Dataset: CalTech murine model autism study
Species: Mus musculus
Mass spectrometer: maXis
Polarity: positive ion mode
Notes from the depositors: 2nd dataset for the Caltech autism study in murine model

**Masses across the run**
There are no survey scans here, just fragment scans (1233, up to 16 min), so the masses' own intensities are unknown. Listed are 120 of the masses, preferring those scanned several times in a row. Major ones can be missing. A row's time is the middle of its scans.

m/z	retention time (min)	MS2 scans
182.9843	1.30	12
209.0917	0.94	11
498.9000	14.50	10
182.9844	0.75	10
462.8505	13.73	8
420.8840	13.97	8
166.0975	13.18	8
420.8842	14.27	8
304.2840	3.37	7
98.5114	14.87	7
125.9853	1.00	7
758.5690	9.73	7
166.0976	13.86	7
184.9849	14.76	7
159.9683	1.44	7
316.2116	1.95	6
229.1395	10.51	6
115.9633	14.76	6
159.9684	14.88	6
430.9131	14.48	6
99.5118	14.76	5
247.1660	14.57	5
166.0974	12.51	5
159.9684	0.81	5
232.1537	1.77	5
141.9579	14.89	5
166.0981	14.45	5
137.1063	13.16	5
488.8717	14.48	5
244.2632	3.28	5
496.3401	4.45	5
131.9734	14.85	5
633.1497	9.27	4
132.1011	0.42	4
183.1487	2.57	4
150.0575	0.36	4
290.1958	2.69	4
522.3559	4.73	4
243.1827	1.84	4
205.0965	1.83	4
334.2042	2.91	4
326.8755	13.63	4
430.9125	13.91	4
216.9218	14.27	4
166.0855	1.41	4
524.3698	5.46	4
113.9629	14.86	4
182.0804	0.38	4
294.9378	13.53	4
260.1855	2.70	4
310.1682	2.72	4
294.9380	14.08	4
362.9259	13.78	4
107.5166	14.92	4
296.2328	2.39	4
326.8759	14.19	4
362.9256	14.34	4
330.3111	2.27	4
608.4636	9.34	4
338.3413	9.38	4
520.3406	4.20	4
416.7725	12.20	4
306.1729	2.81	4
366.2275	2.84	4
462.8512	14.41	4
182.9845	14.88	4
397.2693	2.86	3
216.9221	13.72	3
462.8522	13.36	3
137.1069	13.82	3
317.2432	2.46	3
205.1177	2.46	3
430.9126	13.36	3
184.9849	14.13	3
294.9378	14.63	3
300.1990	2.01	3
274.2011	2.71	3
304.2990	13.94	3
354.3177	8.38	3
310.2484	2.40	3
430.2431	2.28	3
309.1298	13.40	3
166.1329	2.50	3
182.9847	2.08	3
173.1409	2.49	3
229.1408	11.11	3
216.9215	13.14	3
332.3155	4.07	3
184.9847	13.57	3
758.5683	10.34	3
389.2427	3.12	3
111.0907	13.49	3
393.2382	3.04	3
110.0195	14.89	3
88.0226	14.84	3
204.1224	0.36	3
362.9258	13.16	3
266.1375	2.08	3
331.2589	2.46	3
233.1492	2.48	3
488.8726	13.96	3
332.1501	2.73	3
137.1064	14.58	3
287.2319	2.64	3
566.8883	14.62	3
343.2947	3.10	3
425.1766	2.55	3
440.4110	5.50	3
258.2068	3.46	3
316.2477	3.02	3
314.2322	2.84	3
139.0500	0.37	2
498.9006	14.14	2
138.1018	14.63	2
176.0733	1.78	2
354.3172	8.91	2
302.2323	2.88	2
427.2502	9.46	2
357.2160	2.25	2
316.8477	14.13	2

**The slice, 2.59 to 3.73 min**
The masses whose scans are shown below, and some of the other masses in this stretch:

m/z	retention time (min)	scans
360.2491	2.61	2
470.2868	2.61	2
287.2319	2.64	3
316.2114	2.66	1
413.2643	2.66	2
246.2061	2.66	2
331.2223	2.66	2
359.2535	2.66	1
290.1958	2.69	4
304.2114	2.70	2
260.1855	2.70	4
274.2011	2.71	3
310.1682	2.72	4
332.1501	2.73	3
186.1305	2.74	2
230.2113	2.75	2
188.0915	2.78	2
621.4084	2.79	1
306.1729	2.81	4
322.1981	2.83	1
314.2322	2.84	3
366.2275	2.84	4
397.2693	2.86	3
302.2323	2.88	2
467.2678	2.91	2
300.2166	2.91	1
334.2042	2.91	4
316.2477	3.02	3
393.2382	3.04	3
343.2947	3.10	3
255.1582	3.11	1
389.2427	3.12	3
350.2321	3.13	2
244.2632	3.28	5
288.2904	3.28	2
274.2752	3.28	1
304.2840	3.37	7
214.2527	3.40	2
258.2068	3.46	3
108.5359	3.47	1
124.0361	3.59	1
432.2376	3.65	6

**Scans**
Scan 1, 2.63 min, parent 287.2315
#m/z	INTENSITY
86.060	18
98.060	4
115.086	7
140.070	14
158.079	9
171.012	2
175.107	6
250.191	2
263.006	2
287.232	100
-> C15H31N2O3+; most likely C15H30N2O3 as [M+H]+. No structure assigned. A better scan would help confirm this.
Assigned peaks:
m/z 287.232 precursor
m/z 175.107 C7H15N2O3+ (loss of C8H16)
m/z 140.070 C7H10NO2+
m/z 115.086 C5H11N2O+ (loss of C10H20O2)
m/z 98.060 C5H8NO+ (loss of C10H23NO2)
m/z 86.060 C4H8NO+

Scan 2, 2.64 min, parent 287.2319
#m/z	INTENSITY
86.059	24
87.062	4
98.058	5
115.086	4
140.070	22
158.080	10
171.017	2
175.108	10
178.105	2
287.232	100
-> C15H31N2O3+; most likely C15H30N2O3 as [M+H]+. No structure assigned. Class: Carboxylic acids and derivatives.
Assigned peaks:
m/z 287.232 precursor
m/z 175.108 C7H15N2O3+ (loss of C8H16)
m/z 158.080 C7H12NO3+ (loss of C8H19N)
m/z 140.070 C7H10NO2+
m/z 115.086 C5H11N2O+ (loss of C10H20O2)
m/z 86.059 C4H8NO+

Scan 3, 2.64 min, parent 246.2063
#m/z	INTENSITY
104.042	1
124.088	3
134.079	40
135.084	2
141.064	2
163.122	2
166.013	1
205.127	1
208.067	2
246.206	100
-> Tentative composition C13H28NO3+.

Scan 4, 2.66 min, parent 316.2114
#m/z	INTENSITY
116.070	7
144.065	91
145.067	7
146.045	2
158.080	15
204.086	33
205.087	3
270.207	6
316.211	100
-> C16H30NO5+; most likely C16H29NO5 as [M+H]+. No structure assigned. Class: Carboxylic acids and derivatives.
Assigned peaks:
m/z 316.211 precursor
m/z 270.207 C15H28NO3+ (loss of CH2O2)
m/z 204.086 C8H14NO5+ (loss of C8H16)
m/z 158.080 C7H12NO3+ (loss of C9H18O2)
m/z 144.065 C6H10NO3+ (loss of C10H20O2)
m/z 116.070 C5H10NO2+

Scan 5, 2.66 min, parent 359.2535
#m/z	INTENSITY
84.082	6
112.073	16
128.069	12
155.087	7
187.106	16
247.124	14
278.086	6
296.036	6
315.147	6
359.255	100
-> Low-mass fragments fit 84.082 C5H10N+. Possible markers: 84.082 (lysine or pipecolate immonium).

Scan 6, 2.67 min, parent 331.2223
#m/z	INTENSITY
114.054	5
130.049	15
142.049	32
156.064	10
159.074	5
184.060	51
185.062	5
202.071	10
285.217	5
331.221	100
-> C16H31N2O5+; most likely C16H30N2O5 as [M+H]+. No structure assigned. Class: Carboxylic acids and derivatives.
Possible structures for C16H30N2O5 [M+H]+ (probability):
CCCCC(CC)COC(=O)CCNC(CCC(N)=O)C(=O)O (in silico): 10%
CCCCCCCCOC(=O)CCNC(CCC(N)=O)C(=O)O (in silico): 3%
none of these: 87%
Assigned peaks:
m/z 331.221 precursor
m/z 285.217 C15H29N2O3+ (loss of CH2O2)
m/z 202.071 C8H12NO5+ (loss of C8H19N)
m/z 156.064 C7H10NO3+ (loss of C9H21NO2)
m/z 142.049 C6H8NO3+ (loss of C10H23NO2)
m/z 130.049 C5H8NO3+
m/z 114.054 C5H8NO2+

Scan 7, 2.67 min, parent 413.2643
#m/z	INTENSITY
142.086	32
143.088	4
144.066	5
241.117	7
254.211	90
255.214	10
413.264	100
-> Tentative composition C24H38NaO4+. Another ion of the same compound would help confirm this. Some main peaks are unassigned, so the spectrum may be mixed.

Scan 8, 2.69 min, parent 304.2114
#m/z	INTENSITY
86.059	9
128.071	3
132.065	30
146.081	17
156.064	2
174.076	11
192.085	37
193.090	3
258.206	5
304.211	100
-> C15H30NO5+; most likely C15H29NO5 as [M+H]+. No structure assigned. Class: Carboxylic acids and derivatives.
Assigned peaks:
m/z 304.211 precursor
m/z 258.206 C14H28NO3+ (loss of CH2O2)
m/z 192.085 C7H14NO5+ (loss of C8H16)
m/z 174.076 C7H12NO4+ (loss of C8H18O)
m/z 146.081 C6H12NO3+ (loss of C9H18O2)
m/z 132.065 C5H10NO3+ (loss of C10H20O2)
m/z 128.071 C6H10NO2+ (loss of C9H20O3)
m/z 86.059 C4H8NO+

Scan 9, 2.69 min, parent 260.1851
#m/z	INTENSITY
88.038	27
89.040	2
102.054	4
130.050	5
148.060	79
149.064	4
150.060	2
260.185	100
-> Composition C13H26NO4+; not identified further. Class: Carboxylic acids and derivatives.
Assigned peaks:
m/z 260.185 precursor
m/z 148.060 C5H10NO4+ (loss of C8H16)
m/z 130.050 C5H8NO3+ (loss of C8H18O)
m/z 102.054 C4H8NO2+ (loss of C9H18O2)
m/z 88.038 C3H6NO2+ (loss of C10H20O2)

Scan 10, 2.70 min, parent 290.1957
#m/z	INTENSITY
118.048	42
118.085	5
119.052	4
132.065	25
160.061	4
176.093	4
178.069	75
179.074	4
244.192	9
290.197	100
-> C14H28NO5+; most likely C14H27NO5 as [M+H]+. No structure assigned. Class: Carboxylic acids and derivatives.
Assigned peaks:
m/z 290.197 precursor
m/z 244.192 C13H26NO3+ (loss of CH2O2)
m/z 178.069 C6H12NO5+ (loss of C8H16)
m/z 176.093 C7H14NO4+ (loss of C7H14O)
m/z 160.061 C6H10NO4+ (loss of C8H18O)
m/z 132.065 C5H10NO3+ (loss of C9H18O2)
m/z 118.085 C5H12NO2+ (loss of C9H16O3)
m/z 118.048 C4H8NO3+ (loss of C10H20O2)

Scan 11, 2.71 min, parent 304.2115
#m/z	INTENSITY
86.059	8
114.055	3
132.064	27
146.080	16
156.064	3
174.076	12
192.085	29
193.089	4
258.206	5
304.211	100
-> C15H30NO5+; most likely C15H29NO5 as [M+H]+. No structure assigned. Class: Carboxylic acids and derivatives.
Assigned peaks:
m/z 304.211 precursor
m/z 258.206 C14H28NO3+ (loss of CH2O2)
m/z 192.085 C7H14NO5+ (loss of C8H16)
m/z 174.076 C7H12NO4+ (loss of C8H18O)
m/z 156.064 C7H10NO3+
m/z 146.080 C6H12NO3+ (loss of C9H18O2)
m/z 132.064 C5H10NO3+ (loss of C10H20O2)
m/z 114.055 C5H8NO2+ (loss of C10H22O3)
m/z 86.059 C4H8NO+

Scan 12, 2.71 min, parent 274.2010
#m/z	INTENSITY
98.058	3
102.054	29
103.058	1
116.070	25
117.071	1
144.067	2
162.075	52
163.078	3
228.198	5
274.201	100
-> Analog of aminoadipic-acid-C10:0 (CCCCCCCCCC(=O)NC(CCCC(=O)O)C(=O)O); mass difference -42.0106, -C2H2O. Formula C14H27NO4, [M+H]+. The link is tentative.
Assigned peaks:
m/z 274.201 precursor
m/z 162.075 C6H12NO4+ (loss of C8H16)
m/z 116.070 C5H10NO2+ (loss of C9H18O2)
m/z 102.054 C4H8NO2+ (loss of C10H20O2)

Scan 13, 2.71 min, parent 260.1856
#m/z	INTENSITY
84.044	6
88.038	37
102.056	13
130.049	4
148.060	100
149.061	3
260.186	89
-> Composition C13H26NO4+; not identified further. Class: Carboxylic acids and derivatives.
Assigned peaks:
m/z 260.186 precursor
m/z 148.060 C5H10NO4+ (loss of C8H16)
m/z 130.049 C5H8NO3+ (loss of C8H18O)
m/z 102.056 C4H8NO2+ (loss of C9H18O2)
m/z 88.038 C3H6NO2+ (loss of C10H20O2)
m/z 84.044 C4H6NO+ (loss of C9H20O3)

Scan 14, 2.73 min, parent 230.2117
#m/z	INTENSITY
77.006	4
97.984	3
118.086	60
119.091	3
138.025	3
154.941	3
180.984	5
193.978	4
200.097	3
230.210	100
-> C13H28NO2+; most likely C13H27NO2 as [M+H]+. No structure assigned. Class: Carboxylic acids and derivatives.
Assigned peaks:
m/z 230.210 precursor
m/z 118.086 C5H12NO2+ (loss of C8H16)

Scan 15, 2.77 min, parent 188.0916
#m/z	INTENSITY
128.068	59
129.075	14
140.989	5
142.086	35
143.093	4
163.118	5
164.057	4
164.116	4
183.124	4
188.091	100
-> Composition C8H14NO4+; not identified further. A better scan would help confirm this.

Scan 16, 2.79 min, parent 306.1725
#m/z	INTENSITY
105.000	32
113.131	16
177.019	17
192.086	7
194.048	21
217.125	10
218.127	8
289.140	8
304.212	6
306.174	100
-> Low-mass fragments fit 113.131 C8H17+.

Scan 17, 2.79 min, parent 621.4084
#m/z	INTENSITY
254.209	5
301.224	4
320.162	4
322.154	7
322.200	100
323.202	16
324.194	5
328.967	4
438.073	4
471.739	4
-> C32H58N2NaO8+; most likely C16H29NO4 as [2M+Na]+. No structure assigned. Class: Carboxylic acids and derivatives. Another ion of the same compound would help confirm this.

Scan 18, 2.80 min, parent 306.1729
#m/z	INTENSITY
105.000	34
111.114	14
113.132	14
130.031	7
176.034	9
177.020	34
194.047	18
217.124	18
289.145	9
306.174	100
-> Formula only (level 4): C14H27NO4S, [M+H]+.
Assigned peaks:
m/z 306.174 precursor
m/z 289.145 C14H25O4S+ (loss of NH3)
m/z 217.124 C11H21O2S+ (loss of C3H7NO2)
m/z 194.047 C6H12NO4S+ (loss of C8H16)
m/z 177.020 C6H9O4S+ (loss of C8H19N)
m/z 130.031 C5H8NOS+ (loss of C9H20O3)
m/z 113.132 C8H17+ (loss of C6H11NO4S)
m/z 105.000 C3H5O2S+

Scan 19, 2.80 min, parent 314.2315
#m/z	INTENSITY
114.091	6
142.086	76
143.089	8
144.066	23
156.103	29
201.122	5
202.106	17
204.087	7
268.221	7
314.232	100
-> Composition C17H32NO4+; not identified further. A better scan would help confirm this.
Assigned peaks:
m/z 314.232 precursor
m/z 202.106 C9H16NO4+ (loss of C8H16)
m/z 144.066 C6H10NO3+ (loss of C11H22O)
m/z 142.086 C7H12NO2+ (loss of C10H20O2)
m/z 114.091 C6H12NO+

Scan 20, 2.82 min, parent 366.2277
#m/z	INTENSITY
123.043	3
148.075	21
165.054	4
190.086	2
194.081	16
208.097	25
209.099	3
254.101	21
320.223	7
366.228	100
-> C20H32NO5+; most likely C20H31NO5 as [M+H]+. No structure assigned. Class: Carboxylic acids and derivatives.
Assigned peaks:
m/z 366.228 precursor
m/z 320.223 C19H30NO3+ (loss of CH2O2)
m/z 254.101 C12H16NO5+ (loss of C8H16)
m/z 208.097 C11H14NO3+ (loss of C9H18O2)
m/z 194.081 C10H12NO3+ (loss of C10H20O2)
m/z 190.086 C11H12NO2+ (loss of C9H20O3)
m/z 165.054 C9H9O3+
m/z 148.075 C9H10NO+
m/z 123.043 C7H7O2+

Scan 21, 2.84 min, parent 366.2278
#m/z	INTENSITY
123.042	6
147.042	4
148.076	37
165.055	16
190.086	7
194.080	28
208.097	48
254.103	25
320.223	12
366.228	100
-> C20H32NO5+; most likely C20H31NO5 as [M+H]+. No structure assigned. Class: Carboxylic acids and derivatives.
Assigned peaks:
m/z 366.228 precursor
m/z 320.223 C19H30NO3+ (loss of CH2O2)
m/z 254.103 C12H16NO5+ (loss of C8H16)
m/z 208.097 C11H14NO3+ (loss of C9H18O2)
m/z 194.080 C10H12NO3+ (loss of C10H20O2)
m/z 190.086 C11H12NO2+ (loss of C9H20O3)
m/z 165.055 C9H9O3+
m/z 148.076 C9H10NO+

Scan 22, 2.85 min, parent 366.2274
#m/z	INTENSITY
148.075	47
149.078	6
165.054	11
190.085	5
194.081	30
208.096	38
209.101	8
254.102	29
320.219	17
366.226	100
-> C20H32NO5+; most likely C20H31NO5 as [M+H]+. No structure assigned. Class: Carboxylic acids and derivatives.
Assigned peaks:
m/z 366.226 precursor
m/z 320.219 C19H30NO3+ (loss of CH2O2)
m/z 254.102 C12H16NO5+ (loss of C8H16)
m/z 208.096 C11H14NO3+ (loss of C9H18O2)
m/z 194.081 C10H12NO3+ (loss of C10H20O2)
m/z 190.085 C11H12NO2+ (loss of C9H20O3)
m/z 165.054 C9H9O3+
m/z 148.075 C9H10NO+

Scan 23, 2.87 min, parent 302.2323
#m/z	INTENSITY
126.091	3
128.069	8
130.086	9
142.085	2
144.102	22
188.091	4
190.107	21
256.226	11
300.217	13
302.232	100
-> Composition C16H32NO4+; not identified further. Class: Carboxylic acids and derivatives.
Assigned peaks:
m/z 302.232 precursor
m/z 256.226 C15H30NO2+ (loss of CH2O2)
m/z 190.107 C8H16NO4+ (loss of C8H16)
m/z 188.091 C8H14NO4+ (loss of C8H18)
m/z 144.102 C7H14NO2+ (loss of C9H18O2)
m/z 142.085 C7H12NO2+ (loss of C9H20O2)
m/z 130.086 C6H12NO2+ (loss of C10H20O2)
m/z 128.069 C6H10NO2+ (loss of C10H22O2)
m/z 126.091 C7H12NO+ (loss of C9H20O3)

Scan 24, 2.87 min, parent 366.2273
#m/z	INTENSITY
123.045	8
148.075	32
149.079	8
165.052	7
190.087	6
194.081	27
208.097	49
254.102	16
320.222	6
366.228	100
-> C20H32NO5+; most likely C20H31NO5 as [M+H]+. No structure assigned. Class: Carboxylic acids and derivatives.
Assigned peaks:
m/z 366.228 precursor
m/z 320.222 C19H30NO3+ (loss of CH2O2)
m/z 254.102 C12H16NO5+ (loss of C8H16)
m/z 208.097 C11H14NO3+ (loss of C9H18O2)
m/z 194.081 C10H12NO3+ (loss of C10H20O2)
m/z 190.087 C11H12NO2+ (loss of C9H20O3)
m/z 148.075 C9H10NO+
m/z 123.045 C7H7O2+

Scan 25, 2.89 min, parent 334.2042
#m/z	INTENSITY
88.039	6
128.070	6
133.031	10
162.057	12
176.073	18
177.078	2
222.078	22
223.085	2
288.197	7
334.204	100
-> C16H32NO4S+; most likely C16H31NO4S as [M+H]+. No structure assigned. Class: Carboxylic acids and derivatives.
Assigned peaks:
m/z 334.204 precursor
m/z 288.197 C15H30NO2S+ (loss of CH2O2)
m/z 222.078 C8H16NO4S+ (loss of C8H16)
m/z 176.073 C7H14NO2S+ (loss of C9H18O2)
m/z 162.057 C6H12NO2S+ (loss of C10H20O2)
m/z 133.031 C5H9O2S+
m/z 128.070 C6H10NO2+
m/z 88.039 C3H6NO2+

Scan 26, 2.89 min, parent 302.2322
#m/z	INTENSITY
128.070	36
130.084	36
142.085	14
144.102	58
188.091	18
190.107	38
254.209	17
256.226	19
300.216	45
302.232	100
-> Composition C16H32NO4+; not identified further. Class: Carboxylic acids and derivatives.
Assigned peaks:
m/z 302.232 precursor
m/z 256.226 C15H30NO2+ (loss of CH2O2)
m/z 254.209 C15H28NO2+ (loss of CH4O2)
m/z 190.107 C8H16NO4+ (loss of C8H16)
m/z 188.091 C8H14NO4+ (loss of C8H18)
m/z 144.102 C7H14NO2+ (loss of C9H18O2)
m/z 142.085 C7H12NO2+ (loss of C9H20O2)
m/z 128.070 C6H10NO2+ (loss of C10H22O2)

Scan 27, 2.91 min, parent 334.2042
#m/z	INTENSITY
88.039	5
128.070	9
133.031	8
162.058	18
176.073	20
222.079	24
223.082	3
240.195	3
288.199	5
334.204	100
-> C16H32NO4S+; most likely C16H31NO4S as [M+H]+. No structure assigned. Class: Carboxylic acids and derivatives.
Assigned peaks:
m/z 334.204 precursor
m/z 288.199 C15H30NO2S+ (loss of CH2O2)
m/z 240.195 C14H26NO2+ (loss of C2H6O2S)
m/z 222.079 C8H16NO4S+ (loss of C8H16)
m/z 176.073 C7H14NO2S+ (loss of C9H18O2)
m/z 162.058 C6H12NO2S+ (loss of C10H20O2)
m/z 133.031 C5H9O2S+
m/z 128.070 C6H10NO2+
m/z 88.039 C3H6NO2+

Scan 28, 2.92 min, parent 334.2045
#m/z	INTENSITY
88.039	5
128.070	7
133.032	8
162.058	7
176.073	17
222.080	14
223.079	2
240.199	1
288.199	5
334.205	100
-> C16H32NO4S+; most likely C16H31NO4S as [M+H]+. No structure assigned. Class: Carboxylic acids and derivatives.
Assigned peaks:
m/z 288.199 C15H30NO2S+ (loss of CH2O2)
m/z 222.080 C8H16NO4S+ (loss of C8H16)
m/z 176.073 C7H14NO2S+ (loss of C9H18O2)
m/z 162.058 C6H12NO2S+ (loss of C10H20O2)
m/z 133.032 C5H9O2S+
m/z 128.070 C6H10NO2+
m/z 88.039 C3H6NO2+

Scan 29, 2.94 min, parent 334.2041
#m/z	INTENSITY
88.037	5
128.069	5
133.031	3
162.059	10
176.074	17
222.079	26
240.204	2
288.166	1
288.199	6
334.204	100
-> C16H32NO4S+; most likely C16H31NO4S as [M+H]+. No structure assigned. Class: Carboxylic acids and derivatives.
Assigned peaks:
m/z 334.204 precursor
m/z 288.199 C15H30NO2S+ (loss of CH2O2)
m/z 222.079 C8H16NO4S+ (loss of C8H16)
m/z 176.074 C7H14NO2S+ (loss of C9H18O2)
m/z 162.059 C6H12NO2S+ (loss of C10H20O2)
m/z 133.031 C5H9O2S+
m/z 128.069 C6H10NO2+

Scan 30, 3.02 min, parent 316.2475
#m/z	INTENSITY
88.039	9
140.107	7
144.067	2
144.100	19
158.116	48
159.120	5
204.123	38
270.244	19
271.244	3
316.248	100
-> Composition C17H34NO4+; not identified further. A better scan would help confirm this.
Assigned peaks:
m/z 316.248 precursor
m/z 270.244 C16H32NO2+ (loss of CH2O2)
m/z 204.123 C9H18NO4+ (loss of C8H16)
m/z 144.100 C7H14NO2+ (loss of C10H20O2)
m/z 140.107 C8H14NO+ (loss of C9H20O3)
m/z 88.039 C3H6NO2+

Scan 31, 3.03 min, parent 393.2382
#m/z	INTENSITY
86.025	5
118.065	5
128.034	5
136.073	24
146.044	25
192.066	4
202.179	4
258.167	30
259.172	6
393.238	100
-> Formula candidates: C21H33N2O5+ 0.21. Low-mass fragments fit 128.034 C5H6NO3+, 118.065 C8H8N+, 86.025 C3H4NO2+.

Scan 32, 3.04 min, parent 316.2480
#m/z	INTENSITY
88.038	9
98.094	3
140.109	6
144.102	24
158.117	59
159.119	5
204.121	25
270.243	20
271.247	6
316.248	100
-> Composition C17H34NO4+; not identified further. Class: Carboxylic acids and derivatives.
Assigned peaks:
m/z 316.248 precursor
m/z 270.243 C16H32NO2+ (loss of CH2O2)
m/z 204.121 C9H18NO4+ (loss of C8H16)
m/z 158.117 C8H16NO2+ (loss of C9H18O2)
m/z 144.102 C7H14NO2+ (loss of C10H20O2)
m/z 88.038 C3H6NO2+

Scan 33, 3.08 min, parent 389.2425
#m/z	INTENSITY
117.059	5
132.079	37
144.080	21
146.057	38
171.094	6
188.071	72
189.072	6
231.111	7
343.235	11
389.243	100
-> C22H33N2O4+; most likely C22H32N2O4 as [M+H]+. No structure assigned. Class: Carboxylic acids and derivatives.
Possible structures for C22H32N2O4 [M+H]+ (probability):
CCCCCCCCOC(=O)CCNC(Cc1c[nH]c2ccccc12)C(=O)O (in silico): 9%
CCCCC(CC)COC(=O)CCNC(Cc1c[nH]c2ccccc12)C(=O)O (in silico): 8%
none of these: 83%
Assigned peaks:
m/z 389.243 precursor
m/z 343.235 C21H31N2O2+ (loss of CH2O2)
m/z 231.111 C13H15N2O2+ (loss of C9H18O2)
m/z 188.071 C11H10NO2+
m/z 144.080 C10H10N+

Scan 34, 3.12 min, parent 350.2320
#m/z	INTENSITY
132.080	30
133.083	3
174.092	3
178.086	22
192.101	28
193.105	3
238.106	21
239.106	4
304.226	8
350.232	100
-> C20H32NO4+; most likely C20H31NO4 as [M+H]+. No structure assigned. Class: Carboxylic acids and derivatives.
Possible structures for C20H31NO4 [M+H]+ (probability):
CCCCC(CC)COC(=O)CCNC(Cc1ccccc1)C(=O)O (in silico): 16%
none of these: 84%
Assigned peaks:
m/z 350.232 precursor
m/z 304.226 C19H30NO2+ (loss of CH2O2)
m/z 238.106 C12H16NO4+ (loss of C8H16)
m/z 192.101 C11H14NO2+ (loss of C9H18O2)
m/z 178.086 C10H12NO2+ (loss of C10H20O2)
m/z 174.092 C11H12NO+ (loss of C9H20O3)
m/z 132.080 C9H10N+

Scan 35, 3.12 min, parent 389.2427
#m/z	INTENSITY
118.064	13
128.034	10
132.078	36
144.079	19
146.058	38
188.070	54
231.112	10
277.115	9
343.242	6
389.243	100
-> C22H33N2O4+; most likely C22H32N2O4 as [M+H]+. No structure assigned. Class: Carboxylic acids and derivatives.
Possible structures for C22H32N2O4 [M+H]+ (probability):
CCCCCCCCOC(=O)CCNC(Cc1c[nH]c2ccccc12)C(=O)O (in silico): 9%
CCCCC(CC)COC(=O)CCNC(Cc1c[nH]c2ccccc12)C(=O)O (in silico): 8%
none of these: 83%
Assigned peaks:
m/z 389.243 precursor
m/z 231.112 C13H15N2O2+ (loss of C9H18O2)
m/z 188.070 C11H10NO2+
m/z 144.079 C10H10N+
m/z 128.034 C5H6NO3+
m/z 118.064 C8H8N+

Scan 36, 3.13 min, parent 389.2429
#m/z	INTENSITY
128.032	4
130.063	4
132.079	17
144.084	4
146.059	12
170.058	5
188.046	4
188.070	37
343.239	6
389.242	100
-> C22H33N2O4+; most likely C22H32N2O4 as [M+H]+. No structure assigned. Class: Carboxylic acids and derivatives.
Possible structures for C22H32N2O4 [M+H]+ (probability):
CCCCCCCCOC(=O)CCNC(Cc1c[nH]c2ccccc12)C(=O)O (in silico): 9%
CCCCC(CC)COC(=O)CCNC(Cc1c[nH]c2ccccc12)C(=O)O (in silico): 8%
none of these: 83%
Assigned peaks:
m/z 389.242 precursor
m/z 343.239 C21H31N2O2+ (loss of CH2O2)
m/z 188.070 C11H10NO2+
m/z 170.058 C11H8NO+
m/z 146.059 C9H8NO+
m/z 132.079 C9H10N+

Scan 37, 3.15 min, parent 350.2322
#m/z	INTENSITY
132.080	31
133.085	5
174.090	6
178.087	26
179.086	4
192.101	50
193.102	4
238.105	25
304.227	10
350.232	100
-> C20H32NO4+; most likely C20H31NO4 as [M+H]+. No structure assigned. Class: Carboxylic acids and derivatives.
Possible structures for C20H31NO4 [M+H]+ (probability):
CCCCC(CC)COC(=O)CCNC(Cc1ccccc1)C(=O)O (in silico): 16%
none of these: 84%
Assigned peaks:
m/z 350.232 precursor
m/z 304.227 C19H30NO2+ (loss of CH2O2)
m/z 238.105 C12H16NO4+ (loss of C8H16)
m/z 192.101 C11H14NO2+ (loss of C9H18O2)
m/z 179.086 C14H11+
m/z 178.087 C10H12NO2+ (loss of C10H20O2)
m/z 174.090 C11H12NO+ (loss of C9H20O3)
m/z 132.080 C9H10N+

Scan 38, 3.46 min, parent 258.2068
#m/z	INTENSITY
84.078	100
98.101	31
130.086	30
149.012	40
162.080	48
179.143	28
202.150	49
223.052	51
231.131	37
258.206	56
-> Tentative composition C14H28NO3+. A better scan would help confirm this. Some main peaks are unassigned, so the spectrum may be mixed.

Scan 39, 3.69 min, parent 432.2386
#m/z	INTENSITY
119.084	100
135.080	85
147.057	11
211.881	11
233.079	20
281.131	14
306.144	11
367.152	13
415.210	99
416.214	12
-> Composition C24H34NO6+; not identified further.
Assigned peaks:
m/z 415.210 C24H31O6+ (loss of NH3)
m/z 233.079 C13H13O4+ (loss of C11H21NO2)
m/z 135.080 C9H11O+
m/z 119.084 C9H11+

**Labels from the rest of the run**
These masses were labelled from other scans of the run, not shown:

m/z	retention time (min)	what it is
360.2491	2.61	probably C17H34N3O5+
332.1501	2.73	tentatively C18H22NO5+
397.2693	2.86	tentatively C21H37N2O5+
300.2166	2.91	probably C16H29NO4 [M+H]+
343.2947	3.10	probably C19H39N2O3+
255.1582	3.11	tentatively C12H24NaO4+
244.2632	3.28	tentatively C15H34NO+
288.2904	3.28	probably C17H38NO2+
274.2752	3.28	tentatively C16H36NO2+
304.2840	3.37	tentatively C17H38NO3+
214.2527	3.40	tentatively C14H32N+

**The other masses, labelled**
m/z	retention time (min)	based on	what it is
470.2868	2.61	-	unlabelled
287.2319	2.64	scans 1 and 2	probably C15H30N2O3 [M+H]+
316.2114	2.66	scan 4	probably C16H29NO5 [M+H]+
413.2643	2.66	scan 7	tentatively C24H38NaO4+ (the spectrum may be mixed)
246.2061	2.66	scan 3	tentatively C13H28NO3+
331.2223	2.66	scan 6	probably C16H30N2O5 [M+H]+
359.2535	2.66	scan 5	unlabelled
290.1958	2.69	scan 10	probably C14H27NO5 [M+H]+
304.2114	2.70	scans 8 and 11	probably C15H29NO5 [M+H]+
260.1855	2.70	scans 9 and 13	C13H26NO4+
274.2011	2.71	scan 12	probably C14H27NO4 [M+H]+
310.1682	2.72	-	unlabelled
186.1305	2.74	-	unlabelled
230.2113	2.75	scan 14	probably C13H27NO2 [M+H]+
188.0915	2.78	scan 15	probably C8H14NO4+
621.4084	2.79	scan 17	probably C16H29NO4 [2M+Na]+
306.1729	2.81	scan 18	probably C14H27NO4S [M+H]+
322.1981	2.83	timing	probably [M+Na]+ of the molecule that gives 300.2166 (C16H29NO4)
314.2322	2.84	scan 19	probably C17H32NO4+
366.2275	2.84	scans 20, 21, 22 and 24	probably C20H31NO5 [M+H]+
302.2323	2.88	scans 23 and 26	C16H32NO4+
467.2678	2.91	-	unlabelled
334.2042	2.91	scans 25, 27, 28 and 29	probably C16H31NO4S [M+H]+
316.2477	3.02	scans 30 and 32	probably C17H34NO4+
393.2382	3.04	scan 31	unlabelled
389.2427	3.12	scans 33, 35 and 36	probably C22H32N2O4 [M+H]+
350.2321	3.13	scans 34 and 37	probably C20H31NO4 [M+H]+
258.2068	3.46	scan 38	tentatively C14H28NO3+ (the spectrum may be mixed)
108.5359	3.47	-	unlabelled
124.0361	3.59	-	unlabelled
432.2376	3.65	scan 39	C24H34NO6+

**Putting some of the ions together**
- At 2.91 min, 2 masses probably come from one molecule, C16H29NO4: 300.2166 [M+H]+ and 322.1981 [M+Na]+.